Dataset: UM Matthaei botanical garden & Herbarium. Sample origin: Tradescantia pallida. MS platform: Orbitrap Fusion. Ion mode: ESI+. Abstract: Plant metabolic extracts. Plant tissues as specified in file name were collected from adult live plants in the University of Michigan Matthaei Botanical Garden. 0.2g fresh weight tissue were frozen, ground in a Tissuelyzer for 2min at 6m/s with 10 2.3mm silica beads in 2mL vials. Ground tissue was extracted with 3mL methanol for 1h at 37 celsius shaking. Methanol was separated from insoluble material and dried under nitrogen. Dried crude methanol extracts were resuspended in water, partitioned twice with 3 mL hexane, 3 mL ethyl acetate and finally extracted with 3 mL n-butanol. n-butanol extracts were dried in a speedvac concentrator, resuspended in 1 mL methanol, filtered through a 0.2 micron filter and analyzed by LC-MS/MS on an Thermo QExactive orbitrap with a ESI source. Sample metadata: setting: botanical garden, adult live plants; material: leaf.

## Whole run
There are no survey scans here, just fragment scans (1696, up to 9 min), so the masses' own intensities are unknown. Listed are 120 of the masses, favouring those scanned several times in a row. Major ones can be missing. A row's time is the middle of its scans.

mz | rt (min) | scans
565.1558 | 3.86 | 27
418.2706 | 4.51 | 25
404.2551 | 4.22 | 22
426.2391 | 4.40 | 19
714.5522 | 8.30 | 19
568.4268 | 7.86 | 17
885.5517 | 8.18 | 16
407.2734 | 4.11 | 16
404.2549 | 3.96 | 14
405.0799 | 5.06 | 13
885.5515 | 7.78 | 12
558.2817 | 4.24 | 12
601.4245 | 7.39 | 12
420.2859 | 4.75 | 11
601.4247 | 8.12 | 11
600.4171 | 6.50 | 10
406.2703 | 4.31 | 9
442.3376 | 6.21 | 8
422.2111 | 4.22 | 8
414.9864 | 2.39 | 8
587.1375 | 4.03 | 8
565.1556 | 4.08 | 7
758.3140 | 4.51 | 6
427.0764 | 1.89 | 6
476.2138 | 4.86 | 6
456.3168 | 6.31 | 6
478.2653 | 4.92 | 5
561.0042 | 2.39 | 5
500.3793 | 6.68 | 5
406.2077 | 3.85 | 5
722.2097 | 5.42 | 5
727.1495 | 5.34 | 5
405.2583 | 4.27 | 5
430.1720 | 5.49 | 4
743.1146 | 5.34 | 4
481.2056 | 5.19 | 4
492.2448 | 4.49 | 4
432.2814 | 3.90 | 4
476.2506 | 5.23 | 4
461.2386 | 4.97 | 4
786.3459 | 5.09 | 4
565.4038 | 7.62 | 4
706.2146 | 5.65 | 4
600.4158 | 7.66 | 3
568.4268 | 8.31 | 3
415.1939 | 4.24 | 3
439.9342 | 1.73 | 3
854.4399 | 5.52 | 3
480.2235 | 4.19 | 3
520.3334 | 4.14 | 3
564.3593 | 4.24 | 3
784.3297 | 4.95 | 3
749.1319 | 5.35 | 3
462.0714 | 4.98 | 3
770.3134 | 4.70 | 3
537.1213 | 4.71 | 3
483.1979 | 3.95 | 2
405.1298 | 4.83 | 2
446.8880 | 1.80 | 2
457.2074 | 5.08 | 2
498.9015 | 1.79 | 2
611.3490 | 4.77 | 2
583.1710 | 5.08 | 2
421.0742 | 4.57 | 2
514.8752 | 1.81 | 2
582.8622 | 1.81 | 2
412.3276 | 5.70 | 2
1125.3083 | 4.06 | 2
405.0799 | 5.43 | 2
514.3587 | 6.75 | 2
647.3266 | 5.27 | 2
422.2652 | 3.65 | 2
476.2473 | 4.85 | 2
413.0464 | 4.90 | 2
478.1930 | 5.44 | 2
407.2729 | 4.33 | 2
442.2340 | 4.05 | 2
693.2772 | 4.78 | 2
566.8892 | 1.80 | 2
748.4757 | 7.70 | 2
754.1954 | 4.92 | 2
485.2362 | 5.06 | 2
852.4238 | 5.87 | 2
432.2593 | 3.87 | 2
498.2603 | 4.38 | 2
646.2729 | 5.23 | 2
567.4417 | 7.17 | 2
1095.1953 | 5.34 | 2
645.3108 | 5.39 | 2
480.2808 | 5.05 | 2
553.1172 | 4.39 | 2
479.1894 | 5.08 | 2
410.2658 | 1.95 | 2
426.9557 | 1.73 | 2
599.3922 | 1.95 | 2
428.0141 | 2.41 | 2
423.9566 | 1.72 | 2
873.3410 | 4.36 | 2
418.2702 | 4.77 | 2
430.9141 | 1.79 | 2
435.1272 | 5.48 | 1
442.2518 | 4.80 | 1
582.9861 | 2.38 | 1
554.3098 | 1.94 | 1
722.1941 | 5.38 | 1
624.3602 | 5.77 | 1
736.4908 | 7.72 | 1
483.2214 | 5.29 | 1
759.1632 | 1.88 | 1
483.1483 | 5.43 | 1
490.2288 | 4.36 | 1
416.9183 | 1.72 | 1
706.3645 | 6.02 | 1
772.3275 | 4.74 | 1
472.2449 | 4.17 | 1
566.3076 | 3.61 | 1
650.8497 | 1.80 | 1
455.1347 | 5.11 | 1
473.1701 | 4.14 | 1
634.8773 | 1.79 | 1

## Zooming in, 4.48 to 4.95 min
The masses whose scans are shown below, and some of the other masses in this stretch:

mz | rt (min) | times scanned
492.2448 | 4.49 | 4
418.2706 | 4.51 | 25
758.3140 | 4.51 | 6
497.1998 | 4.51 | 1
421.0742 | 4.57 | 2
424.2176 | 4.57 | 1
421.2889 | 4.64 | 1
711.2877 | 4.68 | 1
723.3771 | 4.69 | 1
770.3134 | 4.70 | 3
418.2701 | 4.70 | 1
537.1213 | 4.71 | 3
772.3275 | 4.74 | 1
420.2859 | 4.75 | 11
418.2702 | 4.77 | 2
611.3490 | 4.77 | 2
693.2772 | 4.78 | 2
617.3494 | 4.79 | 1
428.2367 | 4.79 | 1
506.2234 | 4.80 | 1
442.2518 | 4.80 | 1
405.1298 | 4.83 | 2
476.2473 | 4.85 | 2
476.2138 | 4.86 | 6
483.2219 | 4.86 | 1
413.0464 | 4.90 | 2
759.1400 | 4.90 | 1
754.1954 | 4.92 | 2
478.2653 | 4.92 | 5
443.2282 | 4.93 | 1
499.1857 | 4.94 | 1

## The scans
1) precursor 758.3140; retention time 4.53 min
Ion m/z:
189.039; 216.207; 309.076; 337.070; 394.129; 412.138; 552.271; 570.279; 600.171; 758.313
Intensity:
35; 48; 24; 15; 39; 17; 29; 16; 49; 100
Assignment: No formula scored well. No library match.

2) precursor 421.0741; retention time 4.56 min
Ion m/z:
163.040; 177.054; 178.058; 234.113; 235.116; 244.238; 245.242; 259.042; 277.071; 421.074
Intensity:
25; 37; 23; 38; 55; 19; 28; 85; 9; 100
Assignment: Ion C17H18NaO11+, likely [M+Na]+ of C17H18O11; structure open.

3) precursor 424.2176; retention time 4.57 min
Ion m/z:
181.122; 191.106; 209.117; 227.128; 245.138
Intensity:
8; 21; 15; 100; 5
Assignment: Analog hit: 12:4+3O fatty acyl hexoside | O=C(O)CC1CCC(=O)C1CC=CCCOC1OC(CO)C(O)C(O)C1O | [M+NH4]+ | delta +18.0106 | +H2O. 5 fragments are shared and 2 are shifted. That gives C18H34NO10+. The link is tentative.
Annotated peaks:
- m/z 181.122 C11H17O2+
- m/z 191.106 C12H15O2+
- m/z 209.117 C12H17O3+
- m/z 227.128 C12H19O4+ loss of C6H15NO6

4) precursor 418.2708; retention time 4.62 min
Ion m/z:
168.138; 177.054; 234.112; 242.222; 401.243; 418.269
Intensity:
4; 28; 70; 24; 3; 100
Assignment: Ion C23H36N3O4+, likely [M+H]+ of C23H35N3O4; structure open. (p = 0.98).
Structure candidates for C23H35N3O4 [M+H]+, most likely first:
- 0.13 COc1cc(C=CC(=O)NCCCNCCCCNC(=O)C2CCCC2)ccc1O (in silico)
- 0.03 C=CCCCC(=O)NCCCCNCCCNC(=O)C=Cc1ccc(O)c(OC)c1 (in silico)
- 0.84 not listed
Annotated peaks:
- m/z 168.138 C10H18NO+
- m/z 177.054 C10H9O3+
- m/z 234.112 C13H16NO3+ loss of C10H20N2O
- m/z 242.222 C13H28N3O+ loss of C10H8O3
- m/z 401.243 C23H33N2O4+ loss of NH3
- m/z 418.269 C23H36N3O4+ precursor

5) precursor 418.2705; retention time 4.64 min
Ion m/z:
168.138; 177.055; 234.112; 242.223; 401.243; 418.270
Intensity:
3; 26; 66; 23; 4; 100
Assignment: Ion C23H36N3O4+, likely [M+H]+ of C23H35N3O4; structure open. (p = 0.98).
Structure candidates for C23H35N3O4 [M+H]+, most likely first:
- 0.13 COc1cc(C=CC(=O)NCCCNCCCCNC(=O)C2CCCC2)ccc1O (in silico)
- 0.03 C=CCCCC(=O)NCCCCNCCCNC(=O)C=Cc1ccc(O)c(OC)c1 (in silico)
- 0.84 not listed
Annotated peaks:
- m/z 168.138 C10H18NO+
- m/z 177.055 C10H9O3+
- m/z 234.112 C13H16NO3+ loss of C10H20N2O
- m/z 242.223 C13H28N3O+ loss of C10H8O3
- m/z 401.243 C23H33N2O4+ loss of NH3
- m/z 418.270 C23H36N3O4+ precursor

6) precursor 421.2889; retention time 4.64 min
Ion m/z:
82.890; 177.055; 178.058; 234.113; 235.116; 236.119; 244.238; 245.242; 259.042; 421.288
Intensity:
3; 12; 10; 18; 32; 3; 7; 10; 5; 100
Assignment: Ion formula C23H38N3O4+; adduct and structure open. What was isolated is the M+1 isotope of that ion.

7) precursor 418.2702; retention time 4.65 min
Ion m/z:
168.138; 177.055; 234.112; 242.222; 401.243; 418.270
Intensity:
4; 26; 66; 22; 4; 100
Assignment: Ion C23H36N3O4+, likely [M+H]+ of C23H35N3O4; structure open. (p = 0.98). Likely class: Phenols.
Structure candidates for C23H35N3O4 [M+H]+, most likely first:
- 0.13 COc1cc(C=CC(=O)NCCCNCCCCNC(=O)C2CCCC2)ccc1O (in silico)
- 0.03 C=CCCCC(=O)NCCCCNCCCNC(=O)C=Cc1ccc(O)c(OC)c1 (in silico)
- 0.84 not listed
Annotated peaks:
- m/z 168.138 C10H18NO+
- m/z 177.055 C10H9O3+
- m/z 234.112 C13H16NO3+ loss of C10H20N2O
- m/z 242.222 C13H28N3O+ loss of C10H8O3
- m/z 401.243 C23H33N2O4+ loss of NH3
- m/z 418.270 C23H36N3O4+ precursor

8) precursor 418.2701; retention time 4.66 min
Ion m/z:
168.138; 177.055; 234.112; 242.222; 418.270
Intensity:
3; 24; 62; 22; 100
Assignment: Ion C23H36N3O4+, likely [M+H]+ of C23H35N3O4; structure open. (p = 0.98).
Structure candidates for C23H35N3O4 [M+H]+, most likely first:
- 0.13 COc1cc(C=CC(=O)NCCCNCCCCNC(=O)C2CCCC2)ccc1O (in silico)
- 0.03 C=CCCCC(=O)NCCCCNCCCNC(=O)C=Cc1ccc(O)c(OC)c1 (in silico)
- 0.84 not listed
Annotated peaks:
- m/z 168.138 C10H18NO+
- m/z 177.055 C10H9O3+
- m/z 234.112 C13H16NO3+ loss of C10H20N2O
- m/z 242.222 C13H28N3O+ loss of C10H8O3
- m/z 418.270 C23H36N3O4+ precursor

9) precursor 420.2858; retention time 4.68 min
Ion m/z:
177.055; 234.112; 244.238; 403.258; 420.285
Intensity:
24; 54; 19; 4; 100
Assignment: Ion C23H38N3O4+, likely [M+H]+ of C23H37N3O4; structure open. (p = 0.99).
Structure candidates for C23H37N3O4 [M+H]+, most likely first:
- 0.08 CCCCCC(=O)NCCCCNCCCNC(=O)C=Cc1ccc(O)c(OC)c1 (in silico)
- 0.07 COc1cc(C=CC(=O)NCCCNCCCCNC(=O)C(C)C(C)C)ccc1O (in silico)
- 0.85 not listed
Annotated peaks:
- m/z 177.055 C10H9O3+
- m/z 234.112 C13H16NO3+ loss of C10H22N2O
- m/z 244.238 C13H30N3O+ loss of C10H8O3
- m/z 420.285 C23H38N3O4+ precursor

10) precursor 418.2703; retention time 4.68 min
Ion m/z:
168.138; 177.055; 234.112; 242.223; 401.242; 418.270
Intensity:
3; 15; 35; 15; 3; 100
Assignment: Ion C23H36N3O4+, likely [M+H]+ of C23H35N3O4; structure open. (p = 0.98).
Structure candidates for C23H35N3O4 [M+H]+, most likely first:
- 0.13 COc1cc(C=CC(=O)NCCCNCCCCNC(=O)C2CCCC2)ccc1O (in silico)
- 0.03 C=CCCCC(=O)NCCCCNCCCNC(=O)C=Cc1ccc(O)c(OC)c1 (in silico)
- 0.84 not listed
Annotated peaks:
- m/z 168.138 C10H18NO+
- m/z 177.055 C10H9O3+
- m/z 234.112 C13H16NO3+ loss of C10H20N2O
- m/z 242.223 C13H28N3O+ loss of C10H8O3
- m/z 418.270 C23H36N3O4+ precursor

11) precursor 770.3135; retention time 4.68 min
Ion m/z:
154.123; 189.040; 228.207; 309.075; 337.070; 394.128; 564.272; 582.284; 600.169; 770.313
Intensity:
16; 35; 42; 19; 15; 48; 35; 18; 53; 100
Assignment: By mass alone: 154.123 C9H16NO+. No formula scored well. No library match.

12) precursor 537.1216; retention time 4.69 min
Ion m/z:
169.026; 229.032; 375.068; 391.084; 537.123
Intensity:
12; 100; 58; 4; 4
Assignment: Ion C22H26NaO14+, likely [M+Na]+ of C22H26O14; structure open. (p = 0.99).
Annotated peaks:
- m/z 169.026 C9H6NaO2+
- m/z 229.032 C7H10NaO7+
- m/z 375.068 C16H16NaO9+ loss of C6H10O5
- m/z 391.084 C13H20NaO12+ loss of C9H6O2
- m/z 537.123 C22H26NaO14+ precursor

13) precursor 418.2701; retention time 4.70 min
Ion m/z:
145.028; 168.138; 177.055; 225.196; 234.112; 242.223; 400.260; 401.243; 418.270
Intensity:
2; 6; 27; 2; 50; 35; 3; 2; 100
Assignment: Ion C23H36N3O4+, likely [M+H]+ of C23H35N3O4; structure open. (p = 0.98).
Structure candidates for C23H35N3O4 [M+H]+, most likely first:
- 0.13 COc1cc(C=CC(=O)NCCCNCCCCNC(=O)C2CCCC2)ccc1O (in silico)
- 0.03 C=CCCCC(=O)NCCCCNCCCNC(=O)C=Cc1ccc(O)c(OC)c1 (in silico)
- 0.84 not listed
Annotated peaks:
- m/z 145.028 C9H5O2+
- m/z 168.138 C10H18NO+
- m/z 177.055 C10H9O3+
- m/z 225.196 C13H25N2O+ loss of C10H11NO3
- m/z 234.112 C13H16NO3+ loss of C10H20N2O
- m/z 242.223 C13H28N3O+ loss of C10H8O3
- m/z 400.260 C23H34N3O3+ loss of H2O
- m/z 401.243 C23H33N2O4+ loss of NH3
- m/z 418.270 C23H36N3O4+ precursor

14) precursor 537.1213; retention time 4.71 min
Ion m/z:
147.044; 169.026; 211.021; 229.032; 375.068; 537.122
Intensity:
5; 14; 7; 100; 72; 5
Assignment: Ion C22H26NaO14+, likely [M+Na]+ of C22H26O14; structure open. (p = 0.99).
Annotated peaks:
- m/z 147.044 C9H7O2+
- m/z 169.026 C9H6NaO2+
- m/z 211.021 C7H8NaO6+
- m/z 229.032 C7H10NaO7+
- m/z 375.068 C16H16NaO9+ loss of C6H10O5
- m/z 537.122 C22H26NaO14+ precursor

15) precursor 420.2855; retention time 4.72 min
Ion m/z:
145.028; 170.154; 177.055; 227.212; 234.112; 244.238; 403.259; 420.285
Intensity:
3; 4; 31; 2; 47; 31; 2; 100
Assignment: Ion C23H38N3O4+, likely [M+H]+ of C23H37N3O4; structure open. (p = 0.99).
Structure candidates for C23H37N3O4 [M+H]+, most likely first:
- 0.08 CCCCCC(=O)NCCCCNCCCNC(=O)C=Cc1ccc(O)c(OC)c1 (in silico)
- 0.07 COc1cc(C=CC(=O)NCCCNCCCCNC(=O)C(C)C(C)C)ccc1O (in silico)
- 0.85 not listed
Annotated peaks:
- m/z 145.028 C9H5O2+
- m/z 170.154 C10H20NO+
- m/z 177.055 C10H9O3+
- m/z 227.212 C13H27N2O+ loss of C10H11NO3
- m/z 234.112 C13H16NO3+ loss of C10H22N2O
- m/z 244.238 C13H30N3O+ loss of C10H8O3
- m/z 403.259 C23H35N2O4+ loss of NH3
- m/z 420.285 C23H38N3O4+ precursor

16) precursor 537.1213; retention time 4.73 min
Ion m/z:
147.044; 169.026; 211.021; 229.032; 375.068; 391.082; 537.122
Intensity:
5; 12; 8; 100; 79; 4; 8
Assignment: Ion C22H26NaO14+, likely [M+Na]+ of C22H26O14; structure open. (p = 0.99).
Annotated peaks:
- m/z 147.044 C9H7O2+
- m/z 169.026 C9H6NaO2+
- m/z 229.032 C7H10NaO7+
- m/z 375.068 C16H16NaO9+ loss of C6H10O5
- m/z 537.122 C22H26NaO14+ precursor

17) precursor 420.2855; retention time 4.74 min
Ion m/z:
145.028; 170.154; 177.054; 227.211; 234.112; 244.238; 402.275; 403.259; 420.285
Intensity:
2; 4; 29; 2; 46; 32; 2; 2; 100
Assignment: Ion C23H38N3O4+, likely [M+H]+ of C23H37N3O4; structure open. (p = 0.99).
Structure candidates for C23H37N3O4 [M+H]+, most likely first:
- 0.08 CCCCCC(=O)NCCCCNCCCNC(=O)C=Cc1ccc(O)c(OC)c1 (in silico)
- 0.07 COc1cc(C=CC(=O)NCCCNCCCCNC(=O)C(C)C(C)C)ccc1O (in silico)
- 0.85 not listed
Annotated peaks:
- m/z 145.028 C9H5O2+
- m/z 170.154 C10H20NO+
- m/z 177.054 C10H9O3+
- m/z 227.211 C13H27N2O+ loss of C10H11NO3
- m/z 234.112 C13H16NO3+ loss of C10H22N2O
- m/z 244.238 C13H30N3O+ loss of C10H8O3
- m/z 402.275 C23H36N3O3+ loss of H2O
- m/z 403.259 C23H35N2O4+ loss of NH3
- m/z 420.285 C23H38N3O4+ precursor

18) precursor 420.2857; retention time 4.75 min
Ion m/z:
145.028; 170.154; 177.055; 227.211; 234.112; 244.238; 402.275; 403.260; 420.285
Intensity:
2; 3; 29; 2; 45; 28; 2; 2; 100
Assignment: Ion C23H38N3O4+, likely [M+H]+ of C23H37N3O4; structure open. (p = 0.99).
Structure candidates for C23H37N3O4 [M+H]+, most likely first:
- 0.08 CCCCCC(=O)NCCCCNCCCNC(=O)C=Cc1ccc(O)c(OC)c1 (in silico)
- 0.07 COc1cc(C=CC(=O)NCCCNCCCCNC(=O)C(C)C(C)C)ccc1O (in silico)
- 0.85 not listed
Annotated peaks:
- m/z 145.028 C9H5O2+
- m/z 170.154 C10H20NO+
- m/z 177.055 C10H9O3+
- m/z 234.112 C13H16NO3+ loss of C10H22N2O
- m/z 244.238 C13H30N3O+ loss of C10H8O3
- m/z 402.275 C23H36N3O3+ loss of H2O
- m/z 403.260 C23H35N2O4+ loss of NH3
- m/z 420.285 C23H38N3O4+ precursor

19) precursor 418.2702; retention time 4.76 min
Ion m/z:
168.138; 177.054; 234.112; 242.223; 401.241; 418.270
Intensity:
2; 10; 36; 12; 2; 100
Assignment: Ion C23H36N3O4+, likely [M+H]+ of C23H35N3O4; structure open. (p = 0.98).
Structure candidates for C23H35N3O4 [M+H]+, most likely first:
- 0.13 COc1cc(C=CC(=O)NCCCNCCCCNC(=O)C2CCCC2)ccc1O (in silico)
- 0.03 C=CCCCC(=O)NCCCCNCCCNC(=O)C=Cc1ccc(O)c(OC)c1 (in silico)
- 0.84 not listed
Annotated peaks:
- m/z 168.138 C10H18NO+
- m/z 177.054 C10H9O3+
- m/z 234.112 C13H16NO3+ loss of C10H20N2O
- m/z 242.223 C13H28N3O+ loss of C10H8O3
- m/z 418.270 C23H36N3O4+ precursor

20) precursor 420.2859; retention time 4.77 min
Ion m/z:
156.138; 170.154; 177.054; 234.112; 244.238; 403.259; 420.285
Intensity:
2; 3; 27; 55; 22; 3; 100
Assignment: Ion C23H38N3O4+, likely [M+H]+ of C23H37N3O4; structure open. (p = 0.99).
Structure candidates for C23H37N3O4 [M+H]+, most likely first:
- 0.08 CCCCCC(=O)NCCCCNCCCNC(=O)C=Cc1ccc(O)c(OC)c1 (in silico)
- 0.07 COc1cc(C=CC(=O)NCCCNCCCCNC(=O)C(C)C(C)C)ccc1O (in silico)
- 0.85 not listed
Annotated peaks:
- m/z 156.138 C9H18NO+
- m/z 170.154 C10H20NO+
- m/z 177.054 C10H9O3+
- m/z 234.112 C13H16NO3+ loss of C10H22N2O
- m/z 244.238 C13H30N3O+ loss of C10H8O3
- m/z 403.259 C23H35N2O4+ loss of NH3
- m/z 420.285 C23H38N3O4+ precursor

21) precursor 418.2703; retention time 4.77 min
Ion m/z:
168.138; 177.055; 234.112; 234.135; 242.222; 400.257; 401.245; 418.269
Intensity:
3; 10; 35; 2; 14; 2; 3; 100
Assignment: Ion C23H36N3O4+, likely [M+H]+ of C23H35N3O4; structure open. (p = 0.97).
Structure candidates for C23H35N3O4 [M+H]+, most likely first:
- 0.13 COc1cc(C=CC(=O)NCCCNCCCCNC(=O)C2CCCC2)ccc1O (in silico)
- 0.03 C=CCCCC(=O)NCCCCNCCCNC(=O)C=Cc1ccc(O)c(OC)c1 (in silico)
- 0.84 not listed
Annotated peaks:
- m/z 168.138 C10H18NO+
- m/z 177.055 C10H9O3+
- m/z 234.112 C13H16NO3+ loss of C10H20N2O
- m/z 242.222 C13H28N3O+ loss of C10H8O3
- m/z 401.245 C23H33N2O4+ loss of NH3
- m/z 418.269 C23H36N3O4+ precursor

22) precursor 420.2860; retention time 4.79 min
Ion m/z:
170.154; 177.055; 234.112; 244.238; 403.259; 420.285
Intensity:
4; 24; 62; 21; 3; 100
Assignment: Ion C23H38N3O4+, likely [M+H]+ of C23H37N3O4; structure open. (p = 0.99).
Structure candidates for C23H37N3O4 [M+H]+, most likely first:
- 0.08 CCCCCC(=O)NCCCCNCCCNC(=O)C=Cc1ccc(O)c(OC)c1 (in silico)
- 0.07 COc1cc(C=CC(=O)NCCCNCCCCNC(=O)C(C)C(C)C)ccc1O (in silico)
- 0.85 not listed
Annotated peaks:
- m/z 170.154 C10H20NO+
- m/z 177.055 C10H9O3+
- m/z 234.112 C13H16NO3+ loss of C10H22N2O
- m/z 244.238 C13H30N3O+ loss of C10H8O3
- m/z 403.259 C23H35N2O4+ loss of NH3
- m/z 420.285 C23H38N3O4+ precursor

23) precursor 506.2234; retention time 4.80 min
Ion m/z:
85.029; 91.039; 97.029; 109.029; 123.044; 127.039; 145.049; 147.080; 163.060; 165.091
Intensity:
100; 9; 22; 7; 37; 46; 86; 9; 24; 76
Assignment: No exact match. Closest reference: Glucopyranoside, 2-hydroxy-4-(2-propen-1-yl)phenyl 6-O-beta-D-glucopyranosyl-, CC=Cc1ccc(OC2OC(COC3OC(CO)C(O)C(O)C3O)C(O)C(O)C2O)c(O)c1 ([M+NH4]+ 492.2076), shifted by +14.0157 (+CH2). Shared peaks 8, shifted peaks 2. Ion C22H36NO12+, neutral C22H32O12. Likely change: one more CH2 (methylated form or homolog). Treat the relationship as a lead only.
Annotated peaks:
- m/z 85.029 C4H5O2+
- m/z 91.039 C3H7O3+
- m/z 97.029 C5H5O2+
- m/z 109.029 C6H5O2+
- m/z 123.044 C7H7O2+
- m/z 127.039 C6H7O3+
- m/z 145.049 C6H9O4+
- m/z 147.080 C10H11O+
- m/z 163.060 C6H11O5+
- m/z 165.091 C10H13O2+

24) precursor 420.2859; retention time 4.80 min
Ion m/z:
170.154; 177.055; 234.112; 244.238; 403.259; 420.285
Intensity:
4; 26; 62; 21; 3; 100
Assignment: Ion C23H38N3O4+, likely [M+H]+ of C23H37N3O4; structure open. (p = 0.99).
Structure candidates for C23H37N3O4 [M+H]+, most likely first:
- 0.08 CCCCCC(=O)NCCCCNCCCNC(=O)C=Cc1ccc(O)c(OC)c1 (in silico)
- 0.07 COc1cc(C=CC(=O)NCCCNCCCCNC(=O)C(C)C(C)C)ccc1O (in silico)
- 0.85 not listed
Annotated peaks:
- m/z 170.154 C10H20NO+
- m/z 177.055 C10H9O3+
- m/z 234.112 C13H16NO3+ loss of C10H22N2O
- m/z 244.238 C13H30N3O+ loss of C10H8O3
- m/z 403.259 C23H35N2O4+ loss of NH3
- m/z 420.285 C23H38N3O4+ precursor

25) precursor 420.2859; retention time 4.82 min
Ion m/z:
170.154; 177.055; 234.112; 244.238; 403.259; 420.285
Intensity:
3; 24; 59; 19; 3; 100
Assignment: Ion C23H38N3O4+, likely [M+H]+ of C23H37N3O4; structure open. (p = 0.99).
Structure candidates for C23H37N3O4 [M+H]+, most likely first:
- 0.08 CCCCCC(=O)NCCCCNCCCNC(=O)C=Cc1ccc(O)c(OC)c1 (in silico)
- 0.07 COc1cc(C=CC(=O)NCCCNCCCCNC(=O)C(C)C(C)C)ccc1O (in silico)
- 0.85 not listed
Annotated peaks:
- m/z 170.154 C10H20NO+
- m/z 177.055 C10H9O3+
- m/z 234.112 C13H16NO3+ loss of C10H22N2O
- m/z 244.238 C13H30N3O+ loss of C10H8O3
- m/z 403.259 C23H35N2O4+ loss of NH3
- m/z 420.285 C23H38N3O4+ precursor

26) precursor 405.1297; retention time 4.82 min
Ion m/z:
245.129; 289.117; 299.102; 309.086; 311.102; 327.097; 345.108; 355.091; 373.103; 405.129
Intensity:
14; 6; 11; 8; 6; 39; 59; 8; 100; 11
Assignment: Ion C19H21N2O8+, likely [M+H]+ of C19H20N2O8; structure open. (p = 0.86).
Annotated peaks:
- m/z 245.129 C14H17N2O2+ loss of C5H4O6
- m/z 299.102 C16H15N2O4+ loss of C3H6O4
- m/z 311.102 C17H15N2O4+ loss of C2H6O4
- m/z 327.097 C17H15N2O5+ loss of C2H6O3
- m/z 345.108 C17H17N2O6+ loss of C2H4O2
- m/z 373.103 C18H17N2O7+ loss of CH4O
- m/z 405.129 C19H21N2O8+ precursor

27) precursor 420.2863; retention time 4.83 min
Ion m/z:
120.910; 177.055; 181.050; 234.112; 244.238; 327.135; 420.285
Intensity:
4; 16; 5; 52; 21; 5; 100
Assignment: Ion C23H38N3O4+, likely [M+H]+ of C23H37N3O4; structure open. (p = 0.97).
Structure candidates for C23H37N3O4 [M+H]+, most likely first:
- 0.08 CCCCCC(=O)NCCCCNCCCNC(=O)C=Cc1ccc(O)c(OC)c1 (in silico)
- 0.07 COc1cc(C=CC(=O)NCCCNCCCCNC(=O)C(C)C(C)C)ccc1O (in silico)
- 0.85 not listed
Annotated peaks:
- m/z 177.055 C10H9O3+
- m/z 181.050 C9H9O4+
- m/z 234.112 C13H16NO3+ loss of C10H22N2O
- m/z 244.238 C13H30N3O+ loss of C10H8O3
- m/z 420.285 C23H38N3O4+ precursor

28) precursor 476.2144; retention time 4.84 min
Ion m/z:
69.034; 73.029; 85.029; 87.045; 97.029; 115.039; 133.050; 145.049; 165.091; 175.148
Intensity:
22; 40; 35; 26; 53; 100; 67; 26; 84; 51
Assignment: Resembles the [M+NH4]+ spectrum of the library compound (CC(C)=CCc1cc(OC2OC(COC3OCC(O)(CO)C3O)C(O)C(O)C2O)ccc1O, m/z 490.2283); the precursor differs by -CH2. (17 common, 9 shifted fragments) That gives C21H30O11 ([M+NH4]+). The link is tentative.
Annotated peaks:
- m/z 69.034 C4H5O+
- m/z 73.029 C3H5O2+
- m/z 85.029 C4H5O2+
- m/z 87.045 C4H7O2+
- m/z 97.029 C5H5O2+
- m/z 115.039 C5H7O3+
- m/z 133.050 C5H9O4+
- m/z 145.049 C6H9O4+
- m/z 165.091 C10H13O2+

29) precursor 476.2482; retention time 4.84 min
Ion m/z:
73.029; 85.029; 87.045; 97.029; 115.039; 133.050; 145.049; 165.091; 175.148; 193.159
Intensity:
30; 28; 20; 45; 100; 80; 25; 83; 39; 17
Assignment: Ion C22H38NO10+, likely [M+NH4]+ of C22H34O10; structure open. (p = 0.98).
Annotated peaks:
- m/z 73.029 C3H5O2+
- m/z 85.029 C4H5O2+
- m/z 87.045 C4H7O2+
- m/z 97.029 C5H5O2+
- m/z 115.039 C5H7O3+
- m/z 133.050 C5H9O4+
- m/z 145.049 C6H9O4+
- m/z 165.091 C10H13O2+
- m/z 175.148 C13H19+
- m/z 193.159 C13H21O+

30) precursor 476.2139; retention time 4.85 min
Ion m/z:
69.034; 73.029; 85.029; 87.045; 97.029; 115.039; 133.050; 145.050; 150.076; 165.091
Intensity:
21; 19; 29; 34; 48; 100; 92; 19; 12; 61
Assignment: Level 3: related to the [M+NH4]+ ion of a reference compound, CC(C)=CCc1cc(OC2OC(COC3OCC(O)(CO)C3O)C(O)C(O)C2O)ccc1O, with -CH2 (-14.0157 Da). 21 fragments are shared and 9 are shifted. Likely C21H30O11, observed as [M+NH4]+. Most simply one CH2 fewer (demethylated form or lower homolog), position undetermined. The scaffold is a hypothesis.
Annotated peaks:
- m/z 69.034 C4H5O+
- m/z 73.029 C3H5O2+
- m/z 85.029 C4H5O2+
- m/z 87.045 C4H7O2+
- m/z 97.029 C5H5O2+
- m/z 115.039 C5H7O3+
- m/z 133.050 C5H9O4+
- m/z 145.050 C6H9O4+
- m/z 150.076 C5H12NO4+
- m/z 165.091 C10H13O2+

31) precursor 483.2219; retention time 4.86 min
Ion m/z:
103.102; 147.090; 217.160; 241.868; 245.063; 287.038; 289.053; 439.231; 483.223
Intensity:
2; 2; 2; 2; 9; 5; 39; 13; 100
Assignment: Ion C22H36NaO10+, likely [M+Na]+ of C22H36O10; structure open. (p = 0.97).
Structure candidates for C22H36O10 [M+Na]+, most likely first:
- 0.08 CC1=C(CCC(C)O)C(C)(C)CC(OC2OC(COC(=O)CC(=O)O)C(O)C(O)C2O)C1 (in silico)
- 0.05 CC(C=CC1C(C)CC(O)CC1(C)C)OC1OC(COC(=O)CC(=O)O)C(O)C(O)C1O (in silico)
- 0.87 not listed
Annotated peaks:
- m/z 217.160 C15H21O+
- m/z 245.063 C8H14NaO7+
- m/z 287.038 C9H12NaO9+ loss of C13H24O
- m/z 289.053 C9H14NaO9+ loss of C13H22O
- m/z 439.231 C21H36NaO8+ loss of CO2
- m/z 483.223 C22H36NaO10+ precursor

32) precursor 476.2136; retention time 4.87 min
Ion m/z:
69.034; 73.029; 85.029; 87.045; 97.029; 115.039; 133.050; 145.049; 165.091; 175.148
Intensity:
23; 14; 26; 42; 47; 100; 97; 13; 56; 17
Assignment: Level 3: related to the [M+NH4]+ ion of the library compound, CC(C)=CCc1cc(OC2OC(COC3OCC(O)(CO)C3O)C(O)C(O)C2O)ccc1O, with -CH2 (-14.0157 Da). 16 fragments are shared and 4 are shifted. Likely C21H30O11, observed as [M+NH4]+. Likely change: one CH2 fewer (demethylated form or lower homolog). The scaffold is a hypothesis.
Annotated peaks:
- m/z 69.034 C4H5O+
- m/z 73.029 C3H5O2+
- m/z 85.029 C4H5O2+
- m/z 87.045 C4H7O2+
- m/z 97.029 C5H5O2+
- m/z 115.039 C5H7O3+
- m/z 133.050 C5H9O4+
- m/z 145.049 C6H9O4+
- m/z 165.091 C10H13O2+

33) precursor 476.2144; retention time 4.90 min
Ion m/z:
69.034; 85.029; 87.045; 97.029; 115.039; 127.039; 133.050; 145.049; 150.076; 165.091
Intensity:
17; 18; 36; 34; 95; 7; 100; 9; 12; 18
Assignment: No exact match. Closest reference: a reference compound, CC(C)=CCc1cc(OC2OC(COC3OCC(O)(CO)C3O)C(O)C(O)C2O)ccc1O ([M+NH4]+ 490.2283), shifted by -14.0157 (-CH2). (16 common, 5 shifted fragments) Formula C21H30O11, [M+NH4]+. Reads as one CH2 fewer (demethylated form or lower homolog). The link is tentative.
Annotated peaks:
- m/z 69.034 C4H5O+
- m/z 85.029 C4H5O2+
- m/z 87.045 C4H7O2+
- m/z 97.029 C5H5O2+
- m/z 115.039 C5H7O3+
- m/z 127.039 C6H7O3+
- m/z 133.050 C5H9O4+
- m/z 145.049 C6H9O4+
- m/z 150.076 C5H12NO4+
- m/z 165.091 C10H13O2+

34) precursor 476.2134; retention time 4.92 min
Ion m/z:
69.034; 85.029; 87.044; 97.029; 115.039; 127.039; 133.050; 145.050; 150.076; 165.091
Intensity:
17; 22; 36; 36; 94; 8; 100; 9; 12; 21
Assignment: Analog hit: a known compound | CC(C)=CCc1cc(OC2OC(COC3OCC(O)(CO)C3O)C(O)C(O)C2O)ccc1O | [M+NH4]+ | delta -14.0157 | -CH2. 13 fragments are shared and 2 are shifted. Likely C21H30O11, observed as [M+NH4]+. Reads as one CH2 fewer (demethylated form or lower homolog). The link is tentative.
Annotated peaks:
- m/z 69.034 C4H5O+
- m/z 85.029 C4H5O2+
- m/z 87.044 C4H7O2+
- m/z 97.029 C5H5O2+
- m/z 115.039 C5H7O3+
- m/z 127.039 C6H7O3+
- m/z 133.050 C5H9O4+
- m/z 145.050 C6H9O4+
- m/z 150.076 C5H12NO4+
- m/z 165.091 C10H13O2+

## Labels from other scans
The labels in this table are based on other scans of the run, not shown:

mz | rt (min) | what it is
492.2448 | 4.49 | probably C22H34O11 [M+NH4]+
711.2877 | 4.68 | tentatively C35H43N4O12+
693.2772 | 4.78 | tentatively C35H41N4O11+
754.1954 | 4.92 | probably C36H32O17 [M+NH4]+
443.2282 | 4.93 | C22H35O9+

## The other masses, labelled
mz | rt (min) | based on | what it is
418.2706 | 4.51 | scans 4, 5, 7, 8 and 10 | probably C23H35N3O4 [M+H]+
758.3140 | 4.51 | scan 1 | unassigned
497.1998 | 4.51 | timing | probably [M+Na]+ of the molecule that gives 492.2448 (C22H34O11)
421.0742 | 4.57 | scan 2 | probably C17H18O11 [M+Na]+
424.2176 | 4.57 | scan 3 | C18H34NO10+
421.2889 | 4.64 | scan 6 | perhaps an isotope peak of C23H38N3O4+
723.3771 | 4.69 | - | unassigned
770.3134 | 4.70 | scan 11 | unassigned
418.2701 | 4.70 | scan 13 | probably C23H35N3O4 [M+H]+
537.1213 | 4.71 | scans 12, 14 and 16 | probably C22H26O14 [M+Na]+
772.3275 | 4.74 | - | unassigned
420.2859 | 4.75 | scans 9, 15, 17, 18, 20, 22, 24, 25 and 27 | probably C23H37N3O4 [M+H]+
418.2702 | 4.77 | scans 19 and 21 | probably C23H35N3O4 [M+H]+
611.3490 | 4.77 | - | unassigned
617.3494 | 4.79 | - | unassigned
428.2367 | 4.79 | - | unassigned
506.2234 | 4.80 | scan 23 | probably C22H32O12 [M+NH4]+
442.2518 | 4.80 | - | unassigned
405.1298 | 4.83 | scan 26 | probably C19H20N2O8 [M+H]+
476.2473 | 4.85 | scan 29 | probably C22H34O10 [M+NH4]+
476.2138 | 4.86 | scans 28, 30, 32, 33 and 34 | probably C21H30O11 [M+NH4]+
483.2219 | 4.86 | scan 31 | probably C22H36O10 [M+Na]+
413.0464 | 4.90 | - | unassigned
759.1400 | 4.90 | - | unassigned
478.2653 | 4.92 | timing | probably [M+NH4]+ of the molecule that gives 483.2219 (C22H36O10)
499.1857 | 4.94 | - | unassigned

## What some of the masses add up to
- At 4.49 min, 2 masses probably come from one molecule, C22H34O11: 492.2448 [M+NH4]+ and 497.1998 [M+Na]+.
- At 4.86 min, 2 masses probably come from one molecule, C22H36O10: 483.2219 [M+Na]+ and 478.2653 [M+NH4]+.